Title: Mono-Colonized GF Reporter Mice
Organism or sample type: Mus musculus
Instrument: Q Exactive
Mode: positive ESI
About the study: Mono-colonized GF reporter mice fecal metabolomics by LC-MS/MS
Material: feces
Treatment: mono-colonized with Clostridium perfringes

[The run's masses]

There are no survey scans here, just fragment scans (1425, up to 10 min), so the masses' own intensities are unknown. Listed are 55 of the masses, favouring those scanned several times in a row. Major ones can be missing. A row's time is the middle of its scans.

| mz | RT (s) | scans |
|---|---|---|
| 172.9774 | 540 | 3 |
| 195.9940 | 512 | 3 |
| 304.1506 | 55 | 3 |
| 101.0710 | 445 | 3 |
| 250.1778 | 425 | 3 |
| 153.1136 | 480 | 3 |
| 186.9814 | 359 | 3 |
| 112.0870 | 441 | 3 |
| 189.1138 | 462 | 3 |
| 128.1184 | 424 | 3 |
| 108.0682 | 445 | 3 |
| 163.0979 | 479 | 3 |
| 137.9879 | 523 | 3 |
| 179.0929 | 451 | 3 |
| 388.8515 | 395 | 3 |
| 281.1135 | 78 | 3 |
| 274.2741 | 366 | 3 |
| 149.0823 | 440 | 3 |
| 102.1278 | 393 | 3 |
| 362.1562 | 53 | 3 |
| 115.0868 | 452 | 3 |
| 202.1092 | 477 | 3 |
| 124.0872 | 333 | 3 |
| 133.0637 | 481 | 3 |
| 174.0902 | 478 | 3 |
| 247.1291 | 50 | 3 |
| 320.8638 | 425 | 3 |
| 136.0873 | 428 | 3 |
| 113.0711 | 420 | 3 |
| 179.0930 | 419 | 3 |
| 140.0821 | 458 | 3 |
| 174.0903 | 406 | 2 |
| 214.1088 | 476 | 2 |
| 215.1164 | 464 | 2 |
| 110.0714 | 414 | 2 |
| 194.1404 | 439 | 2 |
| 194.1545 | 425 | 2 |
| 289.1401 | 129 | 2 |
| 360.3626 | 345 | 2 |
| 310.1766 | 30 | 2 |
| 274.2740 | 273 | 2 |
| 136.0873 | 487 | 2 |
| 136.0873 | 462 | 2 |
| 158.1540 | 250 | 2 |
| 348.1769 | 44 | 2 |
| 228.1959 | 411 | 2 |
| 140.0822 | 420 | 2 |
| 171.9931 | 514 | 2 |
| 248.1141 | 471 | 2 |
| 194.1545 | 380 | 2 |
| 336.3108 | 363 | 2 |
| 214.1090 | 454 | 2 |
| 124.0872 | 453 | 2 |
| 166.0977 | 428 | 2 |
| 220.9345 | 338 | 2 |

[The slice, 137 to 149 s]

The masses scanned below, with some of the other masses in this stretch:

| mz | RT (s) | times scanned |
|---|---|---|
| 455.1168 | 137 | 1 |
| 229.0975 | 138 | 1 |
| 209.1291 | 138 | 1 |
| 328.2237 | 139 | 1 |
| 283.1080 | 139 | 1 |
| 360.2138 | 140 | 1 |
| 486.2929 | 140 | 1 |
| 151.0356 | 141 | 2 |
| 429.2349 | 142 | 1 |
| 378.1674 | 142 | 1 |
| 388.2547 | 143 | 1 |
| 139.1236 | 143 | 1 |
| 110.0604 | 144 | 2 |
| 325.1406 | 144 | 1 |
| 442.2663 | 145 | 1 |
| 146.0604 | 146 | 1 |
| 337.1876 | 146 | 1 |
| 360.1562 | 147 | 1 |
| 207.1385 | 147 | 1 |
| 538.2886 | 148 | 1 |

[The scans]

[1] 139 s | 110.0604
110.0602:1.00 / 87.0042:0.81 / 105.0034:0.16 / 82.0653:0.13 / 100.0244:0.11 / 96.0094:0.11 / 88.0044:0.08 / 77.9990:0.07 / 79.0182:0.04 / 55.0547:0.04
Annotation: Ion formula C6H8NO+; adduct and structure open. A better scan would help confirm this. Much of the strong signal is not assigned to this ion.

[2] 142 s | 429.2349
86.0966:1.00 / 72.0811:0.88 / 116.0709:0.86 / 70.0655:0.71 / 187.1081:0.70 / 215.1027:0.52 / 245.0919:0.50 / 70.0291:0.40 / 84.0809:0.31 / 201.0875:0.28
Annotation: C19H33N4O7+; most likely C19H32N4O7 as [M+H]+. No structure assigned. A better scan would help confirm this. Confidence 0.86.
Fragment ions: m/z 70.0291 C3H4NO+; m/z 70.0655 C4H8N+; m/z 72.0811 C4H10N+; m/z 84.0809 C5H10N+; m/z 86.0966 C5H12N+; m/z 116.0709 C5H10NO2+; m/z 187.1081 C8H15N2O3+; m/z 201.0875 C8H13N2O4+; m/z 215.1027 C9H15N2O4+

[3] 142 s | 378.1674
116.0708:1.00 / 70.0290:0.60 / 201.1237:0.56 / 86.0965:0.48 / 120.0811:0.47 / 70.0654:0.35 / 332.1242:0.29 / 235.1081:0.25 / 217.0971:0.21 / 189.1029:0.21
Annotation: [M+H]+ of C18H23N3O6; a weak lead is Asp-Phe-Pro, NC(CC(=O)O)C(=O)NC(Cc1ccccc1)C(=O)N1CCCC1C(=O)O or something close to it. Confidence 0.66.
Fragment ions: m/z 70.0290 C3H4NO+; m/z 70.0654 C4H8N+; m/z 86.0965 C5H12N+; m/z 116.0708 C5H10NO2+; m/z 120.0811 C8H10N+; m/z 189.1029 C11H13N2O+; m/z 201.1237 C9H17N2O3+; m/z 217.0971 C12H13N2O2+; m/z 235.1081 C12H15N2O3+; m/z 332.1242 C16H18N3O5+

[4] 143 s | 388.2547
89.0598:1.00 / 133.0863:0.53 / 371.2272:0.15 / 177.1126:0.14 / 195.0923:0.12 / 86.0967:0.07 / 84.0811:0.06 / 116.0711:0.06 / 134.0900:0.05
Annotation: Likely Octaethylene glycol, OCCOCCOCCOCCOCCOCCOCCOCCO (C16H34O9, [M+NH4]+). Confidence 0.88.
Candidates for C16H34O9 [M+NH4]+, with the chance of each: 88% Octaethylene glycol, OCCOCCOCCOCCOCCOCCOCCOCCO; 12% not listed
Fragment ions: m/z 89.0598 C4H9O2+; m/z 133.0863 C6H13O3+; m/z 177.1126 C8H17O4+; m/z 371.2272 C16H35O9+

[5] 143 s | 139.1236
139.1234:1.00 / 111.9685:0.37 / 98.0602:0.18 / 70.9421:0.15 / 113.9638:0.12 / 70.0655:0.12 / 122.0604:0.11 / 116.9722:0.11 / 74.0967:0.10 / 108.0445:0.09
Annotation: Best ion formula, uncertain: C8H15N2+. This spectrum alone may not be enough to confirm it.

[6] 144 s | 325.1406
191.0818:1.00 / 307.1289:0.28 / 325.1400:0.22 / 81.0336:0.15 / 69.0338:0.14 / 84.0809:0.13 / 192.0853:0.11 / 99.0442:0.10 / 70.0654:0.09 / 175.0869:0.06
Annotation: Likely Quinoxalinedione + 2Methyl +, Cc1cc2[nH]c(=O)c(=O)n(CC(O)C(O)C(O)CO)c2cc1C (C15H20N2O6, [M+H]+). Confidence 0.81.
Candidates for C15H20N2O6 [M+H]+, with the chance of each: 81% Quinoxalinedione + 2Methyl +, Cc1cc2[nH]c(=O)c(=O)n(CC(O)C(O)C(O)CO)c2cc1C; 19% not listed
Fragment ions: m/z 69.0338 C4H5O+; m/z 70.0654 C4H8N+; m/z 81.0336 C5H5O+; m/z 84.0809 C5H10N+; m/z 99.0442 C5H7O2+; m/z 175.0869 C10H11N2O+; m/z 191.0818 C10H11N2O2+; m/z 307.1289 C15H19N2O5+; m/z 325.1400 precursor

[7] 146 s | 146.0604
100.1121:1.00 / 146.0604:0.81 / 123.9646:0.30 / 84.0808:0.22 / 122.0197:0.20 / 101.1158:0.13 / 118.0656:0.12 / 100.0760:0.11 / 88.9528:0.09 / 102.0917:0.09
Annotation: Ion formula C9H8NO+; adduct and structure open. A better scan would help confirm this. Much of the strong signal is not assigned to this ion.

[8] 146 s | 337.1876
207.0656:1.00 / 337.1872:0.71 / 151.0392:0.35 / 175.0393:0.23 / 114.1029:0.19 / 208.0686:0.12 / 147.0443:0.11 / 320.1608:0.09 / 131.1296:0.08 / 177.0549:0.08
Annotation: Likely Sinapoylagmatine, COc1cc(C=CC(=O)NCCCCN=C(N)N)cc(OC)c1O or a close isomer (C16H24N4O4, [M+H]+). Confidence 0.84.
Candidates for C16H24N4O4 [M+H]+, with the chance of each: 42% Sinapoylagmatine, COc1cc(C=CC(=O)NCCCCN=C(N)N)cc(OC)c1O; 58% not listed
Fragment ions: m/z 114.1029 C5H12N3+; m/z 131.1296 C5H15N4+; m/z 147.0443 C9H7O2+; m/z 151.0392 C8H7O3+; m/z 175.0393 C10H7O3+; m/z 177.0549 C10H9O3+; m/z 207.0656 C11H11O4+; m/z 320.1608 C16H22N3O4+; m/z 337.1872 precursor

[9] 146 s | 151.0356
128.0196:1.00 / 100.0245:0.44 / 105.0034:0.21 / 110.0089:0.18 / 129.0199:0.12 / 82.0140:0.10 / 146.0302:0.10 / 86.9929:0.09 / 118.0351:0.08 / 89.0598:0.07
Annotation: Likely magnesium adduct ion: MgC5H7N2O2+. Confidence 0.79.

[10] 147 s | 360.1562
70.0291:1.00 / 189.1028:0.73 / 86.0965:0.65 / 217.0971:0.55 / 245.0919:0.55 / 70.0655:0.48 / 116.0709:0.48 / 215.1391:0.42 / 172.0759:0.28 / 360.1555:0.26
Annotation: Best ion formula, uncertain: C18H22N3O5+. Another ion of the same compound would help confirm this. Confidence 0.88.
Fragment ions: m/z 70.0291 C3H4NO+; m/z 70.0655 C4H8N+; m/z 86.0965 C5H12N+; m/z 116.0709 C5H10NO2+; m/z 172.0759 C11H10NO+; m/z 189.1028 C11H13N2O+; m/z 217.0971 C12H13N2O2+; m/z 245.0919 C13H13N2O3+; m/z 360.1555 precursor

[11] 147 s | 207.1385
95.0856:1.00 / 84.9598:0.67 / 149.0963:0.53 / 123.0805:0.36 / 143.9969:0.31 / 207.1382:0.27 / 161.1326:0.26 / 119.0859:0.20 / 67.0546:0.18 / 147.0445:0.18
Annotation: Precursor loses CH2O2 to 161.1326. Small ions: 161.1326 C12H17+, 149.0963 C10H13O+, 119.0859 C9H11+, 95.0856 C7H11+, 67.0546 C5H7+. Formula: undetermined. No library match.

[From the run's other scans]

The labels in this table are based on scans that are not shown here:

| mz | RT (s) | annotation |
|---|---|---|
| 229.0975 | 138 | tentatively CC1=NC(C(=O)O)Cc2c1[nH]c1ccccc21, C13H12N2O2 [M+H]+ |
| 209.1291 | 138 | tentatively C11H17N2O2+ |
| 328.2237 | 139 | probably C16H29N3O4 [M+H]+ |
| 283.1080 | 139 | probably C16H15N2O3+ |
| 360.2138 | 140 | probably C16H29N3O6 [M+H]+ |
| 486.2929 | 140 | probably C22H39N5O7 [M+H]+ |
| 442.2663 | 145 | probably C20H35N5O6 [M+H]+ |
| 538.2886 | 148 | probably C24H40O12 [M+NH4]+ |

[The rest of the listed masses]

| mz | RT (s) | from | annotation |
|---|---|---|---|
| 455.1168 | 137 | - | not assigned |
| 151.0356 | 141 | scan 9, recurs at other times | probably a magnesium adduct ion (perhaps background, or a peak's tail) |
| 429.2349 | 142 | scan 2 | probably C19H32N4O7 [M+H]+ |
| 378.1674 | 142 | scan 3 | tentatively Asp-Phe-Pro or an isomer, C18H23N3O6 [M+H]+ |
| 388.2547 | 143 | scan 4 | likely Octaethylene glycol, C16H34O9 [M+NH4]+, usually a lab contaminant |
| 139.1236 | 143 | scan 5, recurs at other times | tentatively C8H15N2+ (perhaps background, or a peak's tail) |
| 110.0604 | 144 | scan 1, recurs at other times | probably C6H8NO+ (the spectrum may be mixed) (perhaps background, or a peak's tail) |
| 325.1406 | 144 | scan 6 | likely Quinoxalinedione + 2Methyl +, C15H20N2O6 [M+H]+ |
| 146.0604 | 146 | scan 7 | probably C9H8NO+ (the spectrum may be mixed) |
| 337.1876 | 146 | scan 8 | likely Sinapoylagmatine or an isomer, C16H24N4O4 [M+H]+ |
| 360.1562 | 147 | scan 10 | tentatively C18H22N3O5+ |
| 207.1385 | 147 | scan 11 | not assigned |